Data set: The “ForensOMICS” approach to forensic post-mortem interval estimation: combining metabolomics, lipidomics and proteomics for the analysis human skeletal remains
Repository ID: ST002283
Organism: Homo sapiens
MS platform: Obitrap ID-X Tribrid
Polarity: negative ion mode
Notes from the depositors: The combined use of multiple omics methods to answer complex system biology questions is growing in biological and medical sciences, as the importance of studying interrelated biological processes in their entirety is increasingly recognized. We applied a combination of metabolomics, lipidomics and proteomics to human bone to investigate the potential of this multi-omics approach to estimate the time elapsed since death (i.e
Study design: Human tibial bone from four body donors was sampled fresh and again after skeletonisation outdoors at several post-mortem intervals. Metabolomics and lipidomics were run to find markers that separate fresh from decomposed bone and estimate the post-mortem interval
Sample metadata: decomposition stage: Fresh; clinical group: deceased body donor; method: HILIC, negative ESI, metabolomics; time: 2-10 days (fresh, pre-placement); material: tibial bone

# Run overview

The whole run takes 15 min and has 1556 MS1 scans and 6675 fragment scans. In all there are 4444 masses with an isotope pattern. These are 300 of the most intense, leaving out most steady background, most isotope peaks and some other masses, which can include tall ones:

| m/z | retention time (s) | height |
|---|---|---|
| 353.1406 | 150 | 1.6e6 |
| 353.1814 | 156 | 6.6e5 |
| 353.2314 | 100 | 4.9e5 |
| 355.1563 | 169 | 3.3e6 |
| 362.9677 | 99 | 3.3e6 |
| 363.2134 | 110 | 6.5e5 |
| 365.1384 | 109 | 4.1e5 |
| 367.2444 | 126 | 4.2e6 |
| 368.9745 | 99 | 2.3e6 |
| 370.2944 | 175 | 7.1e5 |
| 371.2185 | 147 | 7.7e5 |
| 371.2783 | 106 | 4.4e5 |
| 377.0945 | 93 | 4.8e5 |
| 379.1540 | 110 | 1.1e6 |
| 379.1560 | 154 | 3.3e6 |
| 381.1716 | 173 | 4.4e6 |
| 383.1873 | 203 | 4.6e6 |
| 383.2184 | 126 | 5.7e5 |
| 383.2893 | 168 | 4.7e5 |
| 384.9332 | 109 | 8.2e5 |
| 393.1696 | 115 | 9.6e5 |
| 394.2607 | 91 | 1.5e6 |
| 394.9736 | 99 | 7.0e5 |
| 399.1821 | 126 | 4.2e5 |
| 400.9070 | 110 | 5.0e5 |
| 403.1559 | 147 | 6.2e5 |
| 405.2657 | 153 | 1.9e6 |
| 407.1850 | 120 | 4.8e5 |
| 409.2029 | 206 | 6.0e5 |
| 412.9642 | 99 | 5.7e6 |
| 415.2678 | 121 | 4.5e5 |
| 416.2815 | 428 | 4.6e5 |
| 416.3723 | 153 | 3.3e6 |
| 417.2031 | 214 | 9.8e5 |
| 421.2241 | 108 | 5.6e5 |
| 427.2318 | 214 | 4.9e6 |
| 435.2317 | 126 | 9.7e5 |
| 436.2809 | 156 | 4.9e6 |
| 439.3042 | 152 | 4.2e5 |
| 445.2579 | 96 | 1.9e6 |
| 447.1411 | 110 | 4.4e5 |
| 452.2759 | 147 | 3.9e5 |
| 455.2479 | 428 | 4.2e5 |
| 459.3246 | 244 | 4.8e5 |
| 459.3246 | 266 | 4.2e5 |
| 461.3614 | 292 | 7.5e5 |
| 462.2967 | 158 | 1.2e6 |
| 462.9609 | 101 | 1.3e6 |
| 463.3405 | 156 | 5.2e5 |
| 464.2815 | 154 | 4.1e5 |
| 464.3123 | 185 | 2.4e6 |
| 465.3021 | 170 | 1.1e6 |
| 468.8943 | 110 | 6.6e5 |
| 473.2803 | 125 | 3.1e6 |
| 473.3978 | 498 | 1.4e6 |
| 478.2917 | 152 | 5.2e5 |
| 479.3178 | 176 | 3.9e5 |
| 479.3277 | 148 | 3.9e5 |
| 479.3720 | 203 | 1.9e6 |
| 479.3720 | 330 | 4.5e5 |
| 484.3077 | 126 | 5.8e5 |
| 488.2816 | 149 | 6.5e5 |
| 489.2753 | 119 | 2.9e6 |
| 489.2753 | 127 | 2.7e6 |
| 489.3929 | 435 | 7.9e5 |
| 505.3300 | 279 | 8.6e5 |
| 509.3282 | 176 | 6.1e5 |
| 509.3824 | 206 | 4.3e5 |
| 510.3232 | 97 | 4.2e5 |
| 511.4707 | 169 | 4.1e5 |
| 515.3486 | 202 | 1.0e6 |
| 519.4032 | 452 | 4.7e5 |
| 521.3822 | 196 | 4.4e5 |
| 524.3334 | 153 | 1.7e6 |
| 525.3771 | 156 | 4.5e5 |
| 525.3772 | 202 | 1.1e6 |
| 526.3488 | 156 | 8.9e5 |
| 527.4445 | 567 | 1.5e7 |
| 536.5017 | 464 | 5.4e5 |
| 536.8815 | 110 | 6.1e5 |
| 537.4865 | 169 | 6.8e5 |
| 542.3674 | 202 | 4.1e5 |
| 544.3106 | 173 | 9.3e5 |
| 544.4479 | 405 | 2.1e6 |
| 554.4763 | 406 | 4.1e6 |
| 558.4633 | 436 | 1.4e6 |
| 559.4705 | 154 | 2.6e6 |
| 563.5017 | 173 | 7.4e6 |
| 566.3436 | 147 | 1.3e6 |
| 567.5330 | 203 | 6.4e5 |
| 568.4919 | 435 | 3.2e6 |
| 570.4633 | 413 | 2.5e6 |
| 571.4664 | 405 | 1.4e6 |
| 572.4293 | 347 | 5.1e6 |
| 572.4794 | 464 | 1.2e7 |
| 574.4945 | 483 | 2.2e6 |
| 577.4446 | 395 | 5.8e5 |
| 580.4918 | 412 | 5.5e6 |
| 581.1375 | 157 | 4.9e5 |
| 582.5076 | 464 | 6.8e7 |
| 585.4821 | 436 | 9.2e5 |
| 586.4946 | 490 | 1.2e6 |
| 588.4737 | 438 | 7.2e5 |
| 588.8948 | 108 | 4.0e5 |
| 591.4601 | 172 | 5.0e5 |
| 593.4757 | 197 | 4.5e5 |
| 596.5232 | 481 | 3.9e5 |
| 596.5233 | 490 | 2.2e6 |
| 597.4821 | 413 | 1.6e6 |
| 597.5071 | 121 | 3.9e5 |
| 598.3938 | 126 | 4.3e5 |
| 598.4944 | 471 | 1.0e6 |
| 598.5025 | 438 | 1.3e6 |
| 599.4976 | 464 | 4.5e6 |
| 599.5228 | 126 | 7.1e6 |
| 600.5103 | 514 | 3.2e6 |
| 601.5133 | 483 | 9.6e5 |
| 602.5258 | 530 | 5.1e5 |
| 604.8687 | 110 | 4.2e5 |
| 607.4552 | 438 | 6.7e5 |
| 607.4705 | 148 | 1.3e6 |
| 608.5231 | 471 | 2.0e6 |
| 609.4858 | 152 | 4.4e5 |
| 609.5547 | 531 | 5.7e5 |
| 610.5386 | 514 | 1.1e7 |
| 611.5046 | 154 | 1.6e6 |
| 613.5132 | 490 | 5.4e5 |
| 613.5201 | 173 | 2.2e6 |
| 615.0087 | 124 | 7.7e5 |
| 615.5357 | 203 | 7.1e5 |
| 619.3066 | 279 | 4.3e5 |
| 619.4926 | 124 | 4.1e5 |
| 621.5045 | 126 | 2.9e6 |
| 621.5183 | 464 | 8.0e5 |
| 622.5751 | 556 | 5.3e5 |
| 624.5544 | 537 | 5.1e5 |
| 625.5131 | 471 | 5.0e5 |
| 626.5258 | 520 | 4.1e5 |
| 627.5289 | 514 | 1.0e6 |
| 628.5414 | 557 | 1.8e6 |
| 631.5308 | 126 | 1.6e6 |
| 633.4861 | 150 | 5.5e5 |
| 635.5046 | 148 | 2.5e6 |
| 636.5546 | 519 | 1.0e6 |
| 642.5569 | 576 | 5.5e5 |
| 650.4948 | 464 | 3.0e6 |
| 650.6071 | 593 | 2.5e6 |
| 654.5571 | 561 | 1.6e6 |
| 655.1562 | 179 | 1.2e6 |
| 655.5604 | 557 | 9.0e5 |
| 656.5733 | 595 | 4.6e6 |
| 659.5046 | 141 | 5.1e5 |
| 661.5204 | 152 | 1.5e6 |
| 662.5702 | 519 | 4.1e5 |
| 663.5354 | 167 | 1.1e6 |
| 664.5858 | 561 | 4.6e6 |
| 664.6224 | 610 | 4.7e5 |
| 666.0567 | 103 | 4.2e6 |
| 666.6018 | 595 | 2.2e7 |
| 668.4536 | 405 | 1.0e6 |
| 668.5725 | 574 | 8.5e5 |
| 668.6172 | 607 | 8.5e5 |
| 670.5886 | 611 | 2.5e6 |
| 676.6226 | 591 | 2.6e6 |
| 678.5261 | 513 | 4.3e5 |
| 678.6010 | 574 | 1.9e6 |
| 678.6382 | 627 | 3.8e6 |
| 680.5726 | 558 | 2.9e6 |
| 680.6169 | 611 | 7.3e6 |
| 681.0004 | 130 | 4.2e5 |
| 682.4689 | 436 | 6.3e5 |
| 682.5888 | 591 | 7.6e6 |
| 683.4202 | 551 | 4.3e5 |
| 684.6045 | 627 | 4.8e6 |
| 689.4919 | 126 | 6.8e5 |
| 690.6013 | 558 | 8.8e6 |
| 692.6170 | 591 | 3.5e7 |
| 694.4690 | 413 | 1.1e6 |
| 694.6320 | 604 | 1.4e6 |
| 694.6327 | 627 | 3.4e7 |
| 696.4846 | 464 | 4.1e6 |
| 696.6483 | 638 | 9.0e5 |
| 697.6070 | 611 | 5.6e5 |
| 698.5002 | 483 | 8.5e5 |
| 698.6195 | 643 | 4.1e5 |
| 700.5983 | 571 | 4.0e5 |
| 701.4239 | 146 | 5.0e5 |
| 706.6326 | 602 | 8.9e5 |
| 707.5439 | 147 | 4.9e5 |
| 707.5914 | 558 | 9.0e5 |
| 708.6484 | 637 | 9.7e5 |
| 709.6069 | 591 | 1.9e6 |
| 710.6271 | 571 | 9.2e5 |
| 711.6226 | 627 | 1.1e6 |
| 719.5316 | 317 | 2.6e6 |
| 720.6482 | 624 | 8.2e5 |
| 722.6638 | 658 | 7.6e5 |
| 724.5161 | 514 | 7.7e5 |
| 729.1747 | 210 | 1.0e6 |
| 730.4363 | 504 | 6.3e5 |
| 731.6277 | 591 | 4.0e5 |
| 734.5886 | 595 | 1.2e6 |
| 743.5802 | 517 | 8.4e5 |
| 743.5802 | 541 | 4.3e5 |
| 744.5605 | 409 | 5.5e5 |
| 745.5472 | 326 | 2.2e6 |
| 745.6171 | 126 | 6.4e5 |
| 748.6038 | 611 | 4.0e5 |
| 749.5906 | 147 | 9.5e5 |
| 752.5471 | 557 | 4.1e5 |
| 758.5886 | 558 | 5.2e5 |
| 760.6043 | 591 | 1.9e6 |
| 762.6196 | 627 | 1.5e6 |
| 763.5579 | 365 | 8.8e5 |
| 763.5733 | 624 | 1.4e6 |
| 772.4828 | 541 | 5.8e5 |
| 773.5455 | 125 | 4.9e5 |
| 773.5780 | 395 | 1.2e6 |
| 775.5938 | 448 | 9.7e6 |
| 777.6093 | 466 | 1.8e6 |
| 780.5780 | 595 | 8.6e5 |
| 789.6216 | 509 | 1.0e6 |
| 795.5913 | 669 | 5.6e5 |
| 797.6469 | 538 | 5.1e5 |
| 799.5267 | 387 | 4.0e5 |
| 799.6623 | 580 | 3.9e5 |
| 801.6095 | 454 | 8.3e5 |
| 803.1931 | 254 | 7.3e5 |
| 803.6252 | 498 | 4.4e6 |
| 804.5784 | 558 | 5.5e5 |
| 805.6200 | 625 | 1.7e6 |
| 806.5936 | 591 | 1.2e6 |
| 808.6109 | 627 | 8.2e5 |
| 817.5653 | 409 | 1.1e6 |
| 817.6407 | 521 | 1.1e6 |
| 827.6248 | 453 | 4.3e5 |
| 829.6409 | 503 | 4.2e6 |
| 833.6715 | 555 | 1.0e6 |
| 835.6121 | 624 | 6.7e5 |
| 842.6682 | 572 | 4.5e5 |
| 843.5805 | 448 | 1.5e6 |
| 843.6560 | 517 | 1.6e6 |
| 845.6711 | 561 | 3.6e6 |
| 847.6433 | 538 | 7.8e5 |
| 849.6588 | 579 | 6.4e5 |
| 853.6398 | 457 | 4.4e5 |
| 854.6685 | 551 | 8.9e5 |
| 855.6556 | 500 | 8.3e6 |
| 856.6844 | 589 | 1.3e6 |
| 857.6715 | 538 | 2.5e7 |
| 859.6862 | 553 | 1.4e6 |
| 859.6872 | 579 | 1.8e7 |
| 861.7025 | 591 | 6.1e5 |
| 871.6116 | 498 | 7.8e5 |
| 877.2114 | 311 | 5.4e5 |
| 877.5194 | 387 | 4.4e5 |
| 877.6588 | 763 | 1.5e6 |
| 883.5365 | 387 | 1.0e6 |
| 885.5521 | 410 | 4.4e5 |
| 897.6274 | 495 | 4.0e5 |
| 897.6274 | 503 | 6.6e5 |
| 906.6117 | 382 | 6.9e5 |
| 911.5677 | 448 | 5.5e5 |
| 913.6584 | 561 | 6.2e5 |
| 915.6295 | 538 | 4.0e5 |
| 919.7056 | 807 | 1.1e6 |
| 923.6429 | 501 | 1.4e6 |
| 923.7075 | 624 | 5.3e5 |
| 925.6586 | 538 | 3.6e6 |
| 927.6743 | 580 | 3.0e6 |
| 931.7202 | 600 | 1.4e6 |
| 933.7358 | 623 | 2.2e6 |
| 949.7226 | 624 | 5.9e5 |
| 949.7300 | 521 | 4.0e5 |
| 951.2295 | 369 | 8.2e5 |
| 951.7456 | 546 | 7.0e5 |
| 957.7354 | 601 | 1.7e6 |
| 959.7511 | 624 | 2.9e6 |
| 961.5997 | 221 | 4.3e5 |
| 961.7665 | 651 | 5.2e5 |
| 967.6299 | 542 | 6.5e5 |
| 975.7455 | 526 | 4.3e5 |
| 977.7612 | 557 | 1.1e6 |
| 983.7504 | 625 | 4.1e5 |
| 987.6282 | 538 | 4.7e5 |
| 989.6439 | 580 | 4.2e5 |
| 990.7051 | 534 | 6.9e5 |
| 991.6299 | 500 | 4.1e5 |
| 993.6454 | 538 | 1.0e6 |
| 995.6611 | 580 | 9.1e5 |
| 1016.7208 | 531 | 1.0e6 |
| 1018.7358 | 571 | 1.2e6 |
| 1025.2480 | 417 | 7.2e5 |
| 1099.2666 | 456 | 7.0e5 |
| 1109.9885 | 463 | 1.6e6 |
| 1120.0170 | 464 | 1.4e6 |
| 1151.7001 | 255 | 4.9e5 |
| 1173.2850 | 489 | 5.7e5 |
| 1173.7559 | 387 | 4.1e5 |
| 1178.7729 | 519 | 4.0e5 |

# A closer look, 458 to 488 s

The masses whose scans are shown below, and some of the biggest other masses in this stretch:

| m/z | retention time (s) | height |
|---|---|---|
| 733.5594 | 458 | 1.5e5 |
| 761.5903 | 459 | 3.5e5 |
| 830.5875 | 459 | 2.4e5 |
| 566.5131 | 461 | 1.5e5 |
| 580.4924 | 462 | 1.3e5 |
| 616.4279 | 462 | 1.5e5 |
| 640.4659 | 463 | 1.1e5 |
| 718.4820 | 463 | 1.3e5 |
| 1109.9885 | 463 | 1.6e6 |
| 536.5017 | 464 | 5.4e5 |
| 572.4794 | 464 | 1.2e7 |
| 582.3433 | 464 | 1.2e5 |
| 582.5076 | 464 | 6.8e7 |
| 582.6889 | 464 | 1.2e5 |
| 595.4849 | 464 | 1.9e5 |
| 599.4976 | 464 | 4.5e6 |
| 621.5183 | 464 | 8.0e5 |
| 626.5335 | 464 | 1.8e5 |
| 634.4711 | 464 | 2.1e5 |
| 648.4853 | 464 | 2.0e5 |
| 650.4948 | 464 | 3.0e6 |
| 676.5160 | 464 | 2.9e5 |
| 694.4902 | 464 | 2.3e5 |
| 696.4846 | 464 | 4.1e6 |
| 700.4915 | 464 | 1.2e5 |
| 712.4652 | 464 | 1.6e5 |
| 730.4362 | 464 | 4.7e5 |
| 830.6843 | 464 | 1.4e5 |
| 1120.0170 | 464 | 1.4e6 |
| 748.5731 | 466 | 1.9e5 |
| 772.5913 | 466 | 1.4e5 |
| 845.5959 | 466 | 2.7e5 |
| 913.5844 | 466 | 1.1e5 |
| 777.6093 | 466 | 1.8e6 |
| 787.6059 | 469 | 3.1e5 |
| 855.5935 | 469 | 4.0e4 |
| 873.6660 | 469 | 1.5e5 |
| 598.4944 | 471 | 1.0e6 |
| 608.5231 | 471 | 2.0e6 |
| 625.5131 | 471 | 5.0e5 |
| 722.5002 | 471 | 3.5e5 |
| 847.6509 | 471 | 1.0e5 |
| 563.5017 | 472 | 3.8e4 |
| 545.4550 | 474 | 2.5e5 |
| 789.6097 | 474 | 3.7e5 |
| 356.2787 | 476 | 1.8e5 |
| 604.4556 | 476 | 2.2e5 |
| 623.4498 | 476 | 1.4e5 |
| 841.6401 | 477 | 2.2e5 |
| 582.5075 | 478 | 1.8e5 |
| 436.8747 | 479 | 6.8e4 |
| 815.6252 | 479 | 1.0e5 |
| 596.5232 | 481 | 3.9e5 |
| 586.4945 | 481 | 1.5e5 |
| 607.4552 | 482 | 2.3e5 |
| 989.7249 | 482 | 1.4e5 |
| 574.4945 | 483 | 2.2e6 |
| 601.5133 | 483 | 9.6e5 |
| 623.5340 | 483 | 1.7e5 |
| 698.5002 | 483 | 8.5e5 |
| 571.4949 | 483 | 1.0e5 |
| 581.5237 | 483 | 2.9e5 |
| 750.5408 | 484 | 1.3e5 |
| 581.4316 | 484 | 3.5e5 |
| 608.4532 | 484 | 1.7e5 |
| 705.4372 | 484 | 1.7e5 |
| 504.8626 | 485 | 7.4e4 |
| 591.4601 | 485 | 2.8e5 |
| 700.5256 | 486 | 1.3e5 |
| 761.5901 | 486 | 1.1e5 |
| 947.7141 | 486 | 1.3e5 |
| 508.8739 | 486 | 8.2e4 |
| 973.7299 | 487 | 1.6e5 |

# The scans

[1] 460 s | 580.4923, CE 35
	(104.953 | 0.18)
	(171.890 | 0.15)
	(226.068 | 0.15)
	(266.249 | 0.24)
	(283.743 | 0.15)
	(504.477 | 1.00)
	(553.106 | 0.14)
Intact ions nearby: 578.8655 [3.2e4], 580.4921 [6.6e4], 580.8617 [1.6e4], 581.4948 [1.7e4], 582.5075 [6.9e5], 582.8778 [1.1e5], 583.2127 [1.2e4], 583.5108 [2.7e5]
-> Ion formula probably C35H66NO5-.
Peak formulas, by exact mass: 504.477 C33H62NO2- (C2H4O3 lost); 266.249 C17H32NO-

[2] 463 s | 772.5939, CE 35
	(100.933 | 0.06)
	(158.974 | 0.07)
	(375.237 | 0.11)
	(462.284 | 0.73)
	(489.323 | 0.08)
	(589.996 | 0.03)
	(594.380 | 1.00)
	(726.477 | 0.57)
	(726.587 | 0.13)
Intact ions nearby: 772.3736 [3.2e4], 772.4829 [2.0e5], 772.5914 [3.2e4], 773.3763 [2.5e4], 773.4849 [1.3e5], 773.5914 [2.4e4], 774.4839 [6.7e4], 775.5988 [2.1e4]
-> Ion formula C43H82NO10-; adduct and structure open. Some main peaks are unassigned, so the spectrum may be mixed. The spectrum may be mixed.

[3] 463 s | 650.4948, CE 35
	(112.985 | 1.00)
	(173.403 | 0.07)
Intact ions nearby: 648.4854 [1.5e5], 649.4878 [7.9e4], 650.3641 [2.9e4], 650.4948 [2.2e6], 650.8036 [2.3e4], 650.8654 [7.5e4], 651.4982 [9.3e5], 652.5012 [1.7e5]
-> Tentatively the lipid Cer 34:1;O2 (C34H67NO3, [M+CF3COO]-). This ion alone may not settle the call.
Peak formulas, by exact mass: 112.985 C2F3O2-

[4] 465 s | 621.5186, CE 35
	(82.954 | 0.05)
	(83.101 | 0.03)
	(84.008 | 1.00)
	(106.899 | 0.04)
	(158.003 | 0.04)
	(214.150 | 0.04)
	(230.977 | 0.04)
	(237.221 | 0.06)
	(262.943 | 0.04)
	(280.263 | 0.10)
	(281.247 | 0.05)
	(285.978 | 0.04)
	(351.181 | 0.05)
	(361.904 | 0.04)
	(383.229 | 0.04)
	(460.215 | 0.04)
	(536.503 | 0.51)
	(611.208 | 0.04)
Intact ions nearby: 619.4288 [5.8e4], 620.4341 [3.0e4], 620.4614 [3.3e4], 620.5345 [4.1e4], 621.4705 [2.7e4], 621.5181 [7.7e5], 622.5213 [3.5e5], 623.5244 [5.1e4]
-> Formula candidates: C37H69N2O5-, score 0.17. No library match.

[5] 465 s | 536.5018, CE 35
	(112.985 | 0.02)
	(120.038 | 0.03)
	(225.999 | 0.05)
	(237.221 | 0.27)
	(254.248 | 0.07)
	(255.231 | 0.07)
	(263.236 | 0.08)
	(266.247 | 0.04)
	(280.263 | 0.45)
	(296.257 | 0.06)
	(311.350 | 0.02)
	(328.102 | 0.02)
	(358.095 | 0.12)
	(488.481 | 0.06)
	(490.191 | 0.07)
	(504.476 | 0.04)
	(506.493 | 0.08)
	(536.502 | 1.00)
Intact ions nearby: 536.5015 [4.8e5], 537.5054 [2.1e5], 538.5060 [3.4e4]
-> Elutes with scan 3, and the two masses fit one molecule, C34H67NO3, as [M+CF3COO]- there and [M-H]- here. [M-H]- of Cer 34:1;O2, C34H67NO3; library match, given at the level the spectrum supports. Compound class: ceramide.
Peak formulas, by exact mass: 536.502 C34H66NO3- (precursor); 506.493 C33H64NO2- (CH2O lost); 504.476 C33H62NO2- (CH4O lost); 488.481 C33H62NO- (CH4O2 lost); 296.257 C18H34NO2-; 280.263 C18H34NO-; 263.236 C18H31O-; 255.231 C16H31O2-; 254.248 C16H32NO-; 237.221 C16H29O-

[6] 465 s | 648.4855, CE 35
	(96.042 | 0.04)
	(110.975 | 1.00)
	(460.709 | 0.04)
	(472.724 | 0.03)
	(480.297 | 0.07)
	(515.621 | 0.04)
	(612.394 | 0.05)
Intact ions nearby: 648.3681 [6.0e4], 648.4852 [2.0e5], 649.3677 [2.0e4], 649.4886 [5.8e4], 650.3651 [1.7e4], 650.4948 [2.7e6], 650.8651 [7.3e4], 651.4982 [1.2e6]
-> Formula candidates: C35H70NO7S-, score 0.08. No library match.

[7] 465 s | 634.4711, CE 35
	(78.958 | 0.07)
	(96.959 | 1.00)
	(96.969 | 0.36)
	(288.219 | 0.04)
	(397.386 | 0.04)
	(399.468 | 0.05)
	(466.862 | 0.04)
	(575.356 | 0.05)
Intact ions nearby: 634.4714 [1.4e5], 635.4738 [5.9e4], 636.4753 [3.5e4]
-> Formula candidates: C34H70NO5P2-, score 0.08. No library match.

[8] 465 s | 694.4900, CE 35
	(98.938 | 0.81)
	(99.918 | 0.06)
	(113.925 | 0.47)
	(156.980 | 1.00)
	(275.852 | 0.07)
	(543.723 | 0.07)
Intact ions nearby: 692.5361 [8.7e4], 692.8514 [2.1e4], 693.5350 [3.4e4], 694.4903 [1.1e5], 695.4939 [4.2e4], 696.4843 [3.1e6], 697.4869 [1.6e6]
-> Ion formula probably C37H67F3NO7-. This ion alone may not settle the call. Some main peaks are unassigned, so the spectrum may be mixed.

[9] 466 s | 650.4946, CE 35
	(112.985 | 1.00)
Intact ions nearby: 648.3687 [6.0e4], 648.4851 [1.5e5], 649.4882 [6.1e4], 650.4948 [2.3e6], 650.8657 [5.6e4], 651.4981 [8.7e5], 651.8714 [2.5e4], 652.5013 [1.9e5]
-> Elutes with scan 5, and together they fit one molecule, C34H67NO3, as [M-H]- there and [M+CF3COO]- here. Tentatively the lipid Cer 34:1;O2 (C34H67NO3, [M+CF3COO]-). This ion alone may not settle the call.
Peak formulas, by exact mass: 112.985 C2F3O2-

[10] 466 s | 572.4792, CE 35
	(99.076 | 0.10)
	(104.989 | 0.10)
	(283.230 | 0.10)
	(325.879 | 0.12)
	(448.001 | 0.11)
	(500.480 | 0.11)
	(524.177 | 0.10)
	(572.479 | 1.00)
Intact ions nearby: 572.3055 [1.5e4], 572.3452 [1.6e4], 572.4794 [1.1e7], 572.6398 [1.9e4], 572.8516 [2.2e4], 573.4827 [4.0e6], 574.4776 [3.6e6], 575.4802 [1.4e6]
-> Elutes with scan 5, and together they fit one molecule, C34H67NO3, as [M-H]- there and [M+Cl]- here. The ion is then C34H67ClNO3-.

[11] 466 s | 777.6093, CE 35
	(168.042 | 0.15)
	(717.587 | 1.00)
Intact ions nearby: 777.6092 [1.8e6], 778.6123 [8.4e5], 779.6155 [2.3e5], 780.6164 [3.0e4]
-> [M+HCOO]- of SM 36:0;O2, C41H85N2O6P.
Peak formulas, by exact mass: 717.587 C40H82N2O6P- (C2H4O2 lost); 168.042 C4H11NO4P-

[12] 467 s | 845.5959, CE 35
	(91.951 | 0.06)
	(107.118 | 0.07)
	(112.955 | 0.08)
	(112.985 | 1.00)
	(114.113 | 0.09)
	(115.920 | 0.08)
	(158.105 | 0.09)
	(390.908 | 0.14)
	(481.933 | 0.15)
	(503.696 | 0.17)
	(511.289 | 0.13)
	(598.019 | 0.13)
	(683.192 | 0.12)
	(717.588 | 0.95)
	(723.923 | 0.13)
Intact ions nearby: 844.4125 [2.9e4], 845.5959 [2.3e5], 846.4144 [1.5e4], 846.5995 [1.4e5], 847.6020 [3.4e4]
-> Comes out with scan 11, and the two masses fit one molecule, C41H85N2O6P, as [M+HCOO]- there and [M+HCOO+HCOONa]- here. So this ion is probably C43H87N2NaO10P-.
Peak formulas, by exact mass: 112.985 C2H2NaO4-

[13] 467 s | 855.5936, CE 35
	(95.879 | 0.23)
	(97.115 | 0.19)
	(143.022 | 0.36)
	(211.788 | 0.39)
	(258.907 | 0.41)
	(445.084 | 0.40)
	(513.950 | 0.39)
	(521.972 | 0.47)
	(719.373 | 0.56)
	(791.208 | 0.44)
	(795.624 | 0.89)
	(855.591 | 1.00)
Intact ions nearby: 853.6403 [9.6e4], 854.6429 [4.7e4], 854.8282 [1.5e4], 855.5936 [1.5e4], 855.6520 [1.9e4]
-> Ion formula probably C49H84NaO10-. This ion alone may not settle the call. Some main peaks are unassigned, so the spectrum may be mixed. The spectrum may be mixed.

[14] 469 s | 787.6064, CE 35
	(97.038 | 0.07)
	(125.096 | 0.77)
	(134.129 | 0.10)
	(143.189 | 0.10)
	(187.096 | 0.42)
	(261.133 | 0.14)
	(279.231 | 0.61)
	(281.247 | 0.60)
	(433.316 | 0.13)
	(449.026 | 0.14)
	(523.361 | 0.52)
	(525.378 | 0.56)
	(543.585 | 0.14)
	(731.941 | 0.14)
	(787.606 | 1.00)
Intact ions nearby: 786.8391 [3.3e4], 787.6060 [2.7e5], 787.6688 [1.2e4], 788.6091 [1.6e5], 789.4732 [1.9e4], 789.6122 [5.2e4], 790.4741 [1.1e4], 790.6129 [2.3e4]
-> Ion formula probably C48H83O8-.
Peak formulas, by exact mass: 787.606 C48H83O8- (precursor); 543.585 C39H75-; 525.378 C30H53O7-; 523.361 C30H51O7-; 433.316 C23H45O7-; 281.247 C18H33O2-; 279.231 C18H31O2-; 261.133 C12H21O6-; 187.096 C9H15O4-; 125.096 C8H13O-

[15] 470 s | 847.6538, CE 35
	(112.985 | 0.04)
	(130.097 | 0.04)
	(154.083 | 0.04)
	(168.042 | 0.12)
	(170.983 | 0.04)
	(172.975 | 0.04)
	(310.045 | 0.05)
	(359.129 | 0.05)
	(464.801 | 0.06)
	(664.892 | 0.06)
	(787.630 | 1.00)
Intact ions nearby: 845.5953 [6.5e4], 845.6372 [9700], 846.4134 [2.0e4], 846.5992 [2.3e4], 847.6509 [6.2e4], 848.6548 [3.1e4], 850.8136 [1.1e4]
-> Ion formula probably C46H92N2O9P-.
Peak formulas, by exact mass: 787.630 C44H88N2O7P- (C2H4O2 lost); 172.975 C4H2N2O4P-; 168.042 C4H11NO4P-

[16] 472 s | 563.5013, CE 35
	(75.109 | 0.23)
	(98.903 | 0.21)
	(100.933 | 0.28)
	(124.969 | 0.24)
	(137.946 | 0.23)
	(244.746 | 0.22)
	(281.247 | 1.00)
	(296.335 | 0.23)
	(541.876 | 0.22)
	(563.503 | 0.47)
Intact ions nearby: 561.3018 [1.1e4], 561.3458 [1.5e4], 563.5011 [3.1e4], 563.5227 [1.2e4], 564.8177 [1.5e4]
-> Ion formula C36H67O4-; adduct and structure open. This scan alone may not settle the call. Some main peaks are unassigned, so the spectrum may be mixed.

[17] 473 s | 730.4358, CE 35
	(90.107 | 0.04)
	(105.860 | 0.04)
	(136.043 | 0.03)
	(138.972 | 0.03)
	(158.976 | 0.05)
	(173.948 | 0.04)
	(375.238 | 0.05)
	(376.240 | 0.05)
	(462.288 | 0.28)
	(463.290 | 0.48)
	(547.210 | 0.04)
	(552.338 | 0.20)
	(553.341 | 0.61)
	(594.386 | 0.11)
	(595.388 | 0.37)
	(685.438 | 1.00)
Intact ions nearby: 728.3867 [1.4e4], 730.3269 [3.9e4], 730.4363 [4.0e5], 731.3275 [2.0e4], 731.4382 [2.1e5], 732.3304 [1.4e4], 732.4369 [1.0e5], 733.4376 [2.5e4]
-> Formula candidates: C41H66NO6P2-, score 0.21. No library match.

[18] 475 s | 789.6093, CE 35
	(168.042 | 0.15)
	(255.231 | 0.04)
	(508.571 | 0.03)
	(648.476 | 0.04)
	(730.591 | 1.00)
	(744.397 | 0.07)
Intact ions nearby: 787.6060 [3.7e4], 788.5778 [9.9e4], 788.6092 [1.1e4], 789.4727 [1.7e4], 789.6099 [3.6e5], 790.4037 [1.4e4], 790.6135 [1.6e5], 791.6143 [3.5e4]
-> Likely the lipid SM 37:1;O2 (C42H85N2O6P, [M+HCOO]-). This scan alone may not settle the call.
Peak formulas, by exact mass: 168.042 C4H11NO4P-

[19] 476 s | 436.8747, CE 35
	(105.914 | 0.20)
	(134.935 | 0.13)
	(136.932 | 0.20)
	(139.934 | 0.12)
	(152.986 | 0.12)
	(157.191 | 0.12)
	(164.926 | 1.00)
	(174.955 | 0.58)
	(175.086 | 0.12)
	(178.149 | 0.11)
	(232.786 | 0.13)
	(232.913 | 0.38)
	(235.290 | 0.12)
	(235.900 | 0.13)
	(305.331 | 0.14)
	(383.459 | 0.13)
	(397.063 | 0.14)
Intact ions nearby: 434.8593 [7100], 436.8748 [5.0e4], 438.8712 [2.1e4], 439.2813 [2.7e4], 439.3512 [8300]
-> Likely inorganic or metal-containing ion.

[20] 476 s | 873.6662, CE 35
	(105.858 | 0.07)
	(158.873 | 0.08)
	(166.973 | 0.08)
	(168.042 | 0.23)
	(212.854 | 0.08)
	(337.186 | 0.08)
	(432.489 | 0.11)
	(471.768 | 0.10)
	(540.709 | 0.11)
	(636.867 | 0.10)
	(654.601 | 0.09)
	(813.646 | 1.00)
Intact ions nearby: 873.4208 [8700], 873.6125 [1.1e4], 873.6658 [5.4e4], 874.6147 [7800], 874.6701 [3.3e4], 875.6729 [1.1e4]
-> Likely the lipid SM 42:2;O3 (C47H93N2O7P, [M+HCOO]-). This scan alone may not settle the call.
Peak formulas, by exact mass: 813.646 C46H90N2O7P- (C2H4O2 lost); 654.601 C40H80NO5-; 168.042 C4H11NO4P-

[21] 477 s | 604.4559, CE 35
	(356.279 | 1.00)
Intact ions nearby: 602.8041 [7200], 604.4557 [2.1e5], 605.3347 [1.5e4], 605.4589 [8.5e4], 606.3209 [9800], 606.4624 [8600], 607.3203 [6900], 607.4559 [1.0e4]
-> Formula candidates: C36H62NO6-, score 0.58. Top candidate: [M-H]- of C36H63NO6. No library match.

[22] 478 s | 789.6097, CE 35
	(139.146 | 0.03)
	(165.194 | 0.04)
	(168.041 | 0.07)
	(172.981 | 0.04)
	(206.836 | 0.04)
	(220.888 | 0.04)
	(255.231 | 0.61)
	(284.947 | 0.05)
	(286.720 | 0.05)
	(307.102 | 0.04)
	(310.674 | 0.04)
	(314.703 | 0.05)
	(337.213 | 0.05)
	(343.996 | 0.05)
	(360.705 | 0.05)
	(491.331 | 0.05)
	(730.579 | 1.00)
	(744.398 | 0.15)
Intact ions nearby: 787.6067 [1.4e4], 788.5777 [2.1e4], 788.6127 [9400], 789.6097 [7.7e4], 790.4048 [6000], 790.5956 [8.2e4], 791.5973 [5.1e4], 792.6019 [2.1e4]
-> Likely the lipid SM 37:1;O2 (C42H85N2O6P, [M+HCOO]-). This scan alone may not settle the call.
Peak formulas, by exact mass: 730.579 C41H81NO7P- (C2H5NO lost); 255.231 C16H31O2-; 168.041 C4H11NO4P-

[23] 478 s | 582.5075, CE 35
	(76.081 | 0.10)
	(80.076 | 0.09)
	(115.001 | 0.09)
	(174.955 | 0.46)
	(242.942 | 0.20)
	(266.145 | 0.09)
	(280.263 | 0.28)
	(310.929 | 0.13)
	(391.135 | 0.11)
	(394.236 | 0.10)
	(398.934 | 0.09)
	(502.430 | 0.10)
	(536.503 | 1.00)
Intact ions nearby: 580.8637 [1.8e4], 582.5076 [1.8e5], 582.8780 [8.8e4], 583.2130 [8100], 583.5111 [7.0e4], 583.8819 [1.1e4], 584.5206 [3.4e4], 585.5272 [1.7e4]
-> Ion formula C35H68NO5-; adduct and structure open. Class: Sphingolipids. This scan alone may not settle the call.
Peak formulas, by exact mass: 536.503 C34H66NO3- (CH2O2 lost); 280.263 C18H34NO-

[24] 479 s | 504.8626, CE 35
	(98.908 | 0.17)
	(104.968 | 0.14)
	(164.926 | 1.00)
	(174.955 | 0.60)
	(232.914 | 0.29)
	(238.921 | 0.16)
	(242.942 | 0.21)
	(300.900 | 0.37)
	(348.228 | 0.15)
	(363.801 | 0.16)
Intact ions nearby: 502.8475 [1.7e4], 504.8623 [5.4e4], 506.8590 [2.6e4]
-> Likely inorganic or metal-containing ion.

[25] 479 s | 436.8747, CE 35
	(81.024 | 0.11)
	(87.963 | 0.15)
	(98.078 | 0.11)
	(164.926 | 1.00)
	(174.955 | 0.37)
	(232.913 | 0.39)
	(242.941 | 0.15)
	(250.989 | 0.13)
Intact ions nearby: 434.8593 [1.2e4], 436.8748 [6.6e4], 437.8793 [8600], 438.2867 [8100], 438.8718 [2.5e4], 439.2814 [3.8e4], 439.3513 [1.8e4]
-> Likely inorganic or metal-containing ion.

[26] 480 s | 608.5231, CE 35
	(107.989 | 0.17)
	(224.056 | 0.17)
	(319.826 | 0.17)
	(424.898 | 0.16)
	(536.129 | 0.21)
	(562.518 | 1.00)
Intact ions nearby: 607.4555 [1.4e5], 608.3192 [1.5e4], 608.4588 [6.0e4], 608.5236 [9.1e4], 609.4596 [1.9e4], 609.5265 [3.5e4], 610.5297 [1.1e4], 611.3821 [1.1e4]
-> Ion formula probably C37H70NO5-.
Peak formulas, by exact mass: 562.518 C36H68NO3- (CH2O2 lost)

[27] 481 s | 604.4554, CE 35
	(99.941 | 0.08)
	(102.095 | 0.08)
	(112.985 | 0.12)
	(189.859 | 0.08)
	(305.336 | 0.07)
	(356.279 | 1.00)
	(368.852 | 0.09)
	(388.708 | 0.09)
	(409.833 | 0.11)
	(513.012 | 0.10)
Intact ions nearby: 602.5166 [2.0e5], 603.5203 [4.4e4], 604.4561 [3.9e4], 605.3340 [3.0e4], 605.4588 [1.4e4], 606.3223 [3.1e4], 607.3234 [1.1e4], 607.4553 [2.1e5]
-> Formula candidates: C36H62NO6-, score 0.15. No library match.

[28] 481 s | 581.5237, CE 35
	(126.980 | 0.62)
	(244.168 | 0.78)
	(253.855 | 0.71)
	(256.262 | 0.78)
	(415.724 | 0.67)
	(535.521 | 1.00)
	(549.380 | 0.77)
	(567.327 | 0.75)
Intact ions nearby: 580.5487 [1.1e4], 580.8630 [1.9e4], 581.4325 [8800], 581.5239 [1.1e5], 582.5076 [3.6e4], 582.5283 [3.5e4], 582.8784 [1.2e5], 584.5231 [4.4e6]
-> Ion formula C35H69N2O4-; adduct and structure open. This scan alone may not settle the call. Some main peaks are unassigned, so the spectrum may be mixed.

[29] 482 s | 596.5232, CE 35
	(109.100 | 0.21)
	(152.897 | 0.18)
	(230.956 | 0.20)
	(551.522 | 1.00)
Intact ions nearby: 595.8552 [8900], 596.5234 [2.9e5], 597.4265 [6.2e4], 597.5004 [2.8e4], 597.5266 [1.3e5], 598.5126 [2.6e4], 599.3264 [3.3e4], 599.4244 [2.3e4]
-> Likely inorganic or metal-containing ion.

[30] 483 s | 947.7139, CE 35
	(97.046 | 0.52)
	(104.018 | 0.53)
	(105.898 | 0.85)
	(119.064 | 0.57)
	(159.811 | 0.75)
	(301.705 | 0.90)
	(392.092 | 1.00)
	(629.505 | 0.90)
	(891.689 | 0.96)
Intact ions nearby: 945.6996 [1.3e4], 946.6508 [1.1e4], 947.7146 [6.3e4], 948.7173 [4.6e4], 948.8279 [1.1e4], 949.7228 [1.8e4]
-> Ion formula probably C63H95O6-. Some main peaks are unassigned, so the spectrum may be mixed.

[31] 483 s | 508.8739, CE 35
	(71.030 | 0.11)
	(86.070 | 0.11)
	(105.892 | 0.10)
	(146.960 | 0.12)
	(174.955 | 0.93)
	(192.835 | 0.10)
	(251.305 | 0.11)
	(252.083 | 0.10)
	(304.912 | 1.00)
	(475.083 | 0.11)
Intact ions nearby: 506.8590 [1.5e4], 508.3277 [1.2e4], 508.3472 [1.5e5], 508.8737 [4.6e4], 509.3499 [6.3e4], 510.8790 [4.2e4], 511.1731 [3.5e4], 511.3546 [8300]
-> Likely inorganic or metal-containing ion. The spectrum may be mixed.

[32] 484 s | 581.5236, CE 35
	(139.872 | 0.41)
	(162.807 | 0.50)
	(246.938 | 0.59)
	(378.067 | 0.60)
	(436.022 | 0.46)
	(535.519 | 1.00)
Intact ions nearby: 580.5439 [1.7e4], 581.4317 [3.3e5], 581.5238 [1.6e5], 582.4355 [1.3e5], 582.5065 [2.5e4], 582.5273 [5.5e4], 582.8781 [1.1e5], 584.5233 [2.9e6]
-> Ion formula C35H69N2O4-; adduct and structure open. This scan alone may not settle the call. Some main peaks are unassigned, so the spectrum may be mixed. The spectrum may be mixed.

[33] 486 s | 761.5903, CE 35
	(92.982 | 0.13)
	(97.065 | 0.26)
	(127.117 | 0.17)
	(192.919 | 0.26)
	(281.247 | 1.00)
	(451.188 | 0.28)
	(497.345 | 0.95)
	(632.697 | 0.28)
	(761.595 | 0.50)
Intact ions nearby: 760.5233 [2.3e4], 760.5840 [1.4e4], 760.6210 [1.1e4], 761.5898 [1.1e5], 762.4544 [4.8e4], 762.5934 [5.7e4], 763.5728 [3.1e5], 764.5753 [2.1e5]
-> Ion formula probably C46H81O8-.
Peak formulas, by exact mass: 761.595 C46H81O8- (precursor); 497.345 C28H49O7-; 281.247 C18H33O2-; 97.065 C6H9O-

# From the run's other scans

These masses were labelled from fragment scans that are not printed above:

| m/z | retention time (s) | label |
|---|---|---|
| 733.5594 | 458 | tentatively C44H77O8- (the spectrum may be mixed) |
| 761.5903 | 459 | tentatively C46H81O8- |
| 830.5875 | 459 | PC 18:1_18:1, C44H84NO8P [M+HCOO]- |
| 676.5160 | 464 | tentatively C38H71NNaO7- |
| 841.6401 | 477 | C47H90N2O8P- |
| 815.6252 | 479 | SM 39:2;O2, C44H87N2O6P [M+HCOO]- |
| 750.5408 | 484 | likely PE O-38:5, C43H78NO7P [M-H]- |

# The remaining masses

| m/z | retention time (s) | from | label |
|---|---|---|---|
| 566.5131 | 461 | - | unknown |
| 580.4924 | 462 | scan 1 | tentatively C35H66NO5- |
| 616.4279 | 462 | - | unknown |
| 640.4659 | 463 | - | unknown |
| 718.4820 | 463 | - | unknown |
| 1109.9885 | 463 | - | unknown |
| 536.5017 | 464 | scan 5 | putatively Cer 34:1;O2, C34H67NO3 [M-H]- |
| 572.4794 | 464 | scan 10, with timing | probably [M+Cl]- of the molecule that gives 536.5017 (putatively Cer 34:1;O2) |
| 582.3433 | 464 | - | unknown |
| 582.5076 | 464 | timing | probably [M+HCOO]- of the molecule that gives 536.5017 (putatively Cer 34:1;O2) |
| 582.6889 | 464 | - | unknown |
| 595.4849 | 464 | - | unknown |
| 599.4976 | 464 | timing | probably [M+NO3]- of the molecule that gives 536.5017 (putatively Cer 34:1;O2) |
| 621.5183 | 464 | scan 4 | unknown |
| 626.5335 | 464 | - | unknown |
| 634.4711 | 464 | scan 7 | unknown |
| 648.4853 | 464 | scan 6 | unknown |
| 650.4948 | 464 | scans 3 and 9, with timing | probably [M+CF3COO]- of the molecule that gives 536.5017 (putatively Cer 34:1;O2) |
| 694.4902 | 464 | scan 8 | tentatively C37H67F3NO7- (the spectrum may be mixed) |
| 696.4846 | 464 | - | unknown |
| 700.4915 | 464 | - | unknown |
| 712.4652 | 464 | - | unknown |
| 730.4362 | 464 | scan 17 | unknown |
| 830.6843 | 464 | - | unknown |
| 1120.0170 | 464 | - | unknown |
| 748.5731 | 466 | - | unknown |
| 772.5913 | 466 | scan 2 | probably C43H82NO10- (the spectrum may be mixed) |
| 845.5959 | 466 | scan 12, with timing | probably [M+HCOO+HCOONa]- of the molecule that gives 777.6093 (SM 36:0;O2) |
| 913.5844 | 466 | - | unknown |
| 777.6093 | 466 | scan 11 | SM 36:0;O2, C41H85N2O6P [M+HCOO]- |
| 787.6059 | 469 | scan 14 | tentatively C48H83O8- |
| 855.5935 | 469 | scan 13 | tentatively C49H84NaO10- (the spectrum may be mixed) |
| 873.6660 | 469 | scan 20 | likely SM 42:2;O3, C47H93N2O7P [M+HCOO]- |
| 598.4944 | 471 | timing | probably [M+Cl]- of the molecule that gives 608.5231 (tentatively C36H69NO3) |
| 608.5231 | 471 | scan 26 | tentatively C37H70NO5-, which with 598.4944 and 625.5131 fits [M+HCOO]- of C36H69NO3 |
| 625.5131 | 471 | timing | probably [M+NO3]- of the molecule that gives 608.5231 (tentatively C36H69NO3) |
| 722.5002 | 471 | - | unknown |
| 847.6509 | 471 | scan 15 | tentatively C46H92N2O9P- |
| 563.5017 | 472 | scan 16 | probably C36H67O4- (the spectrum may be mixed) |
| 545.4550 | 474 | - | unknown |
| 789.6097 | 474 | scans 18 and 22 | likely SM 37:1;O2, C42H85N2O6P [M+HCOO]- |
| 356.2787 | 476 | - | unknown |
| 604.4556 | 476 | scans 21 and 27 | unknown |
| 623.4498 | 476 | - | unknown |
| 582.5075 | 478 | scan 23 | probably C35H68NO5- |
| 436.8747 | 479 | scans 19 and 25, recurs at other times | probably an inorganic or metal-containing ion (perhaps background, or a peak's tail) |
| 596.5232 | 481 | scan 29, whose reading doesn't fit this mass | unknown |
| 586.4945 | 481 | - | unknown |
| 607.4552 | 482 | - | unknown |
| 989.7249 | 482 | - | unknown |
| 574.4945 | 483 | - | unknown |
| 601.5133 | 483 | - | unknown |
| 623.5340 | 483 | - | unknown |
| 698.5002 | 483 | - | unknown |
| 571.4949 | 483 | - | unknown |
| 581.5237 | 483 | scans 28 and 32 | probably C35H69N2O4- (the spectrum may be mixed) |
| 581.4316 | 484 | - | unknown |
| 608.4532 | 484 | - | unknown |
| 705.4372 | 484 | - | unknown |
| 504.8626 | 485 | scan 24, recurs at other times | probably an inorganic or metal-containing ion (perhaps background, or a peak's tail) |
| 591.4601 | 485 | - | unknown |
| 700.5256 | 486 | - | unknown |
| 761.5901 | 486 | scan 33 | tentatively C46H81O8- |
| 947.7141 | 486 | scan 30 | tentatively C63H95O6- (the spectrum may be mixed) |
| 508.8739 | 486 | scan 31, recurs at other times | probably an inorganic or metal-containing ion (perhaps background, or a peak's tail) |
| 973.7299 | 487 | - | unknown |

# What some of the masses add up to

- At 464 s, 5 masses probably come from one molecule, putatively Cer 34:1;O2 (C34H67NO3): 536.5017 [M-H]-, 582.5076 [M+HCOO]-, 572.4794 [M+Cl]-, 599.4976 [M+NO3]- and 650.4948 [M+CF3COO]-.
- At 466 s, 2 masses probably come from one molecule, SM 36:0;O2 (C41H85N2O6P): 777.6093 [M+HCOO]- and 845.5959 [M+HCOO+HCOONa]-.
- At 471 s, 3 masses probably come from one molecule, C36H69NO3: 608.5231 [M+HCOO]-, 598.4944 [M+Cl]- and 625.5131 [M+NO3]-.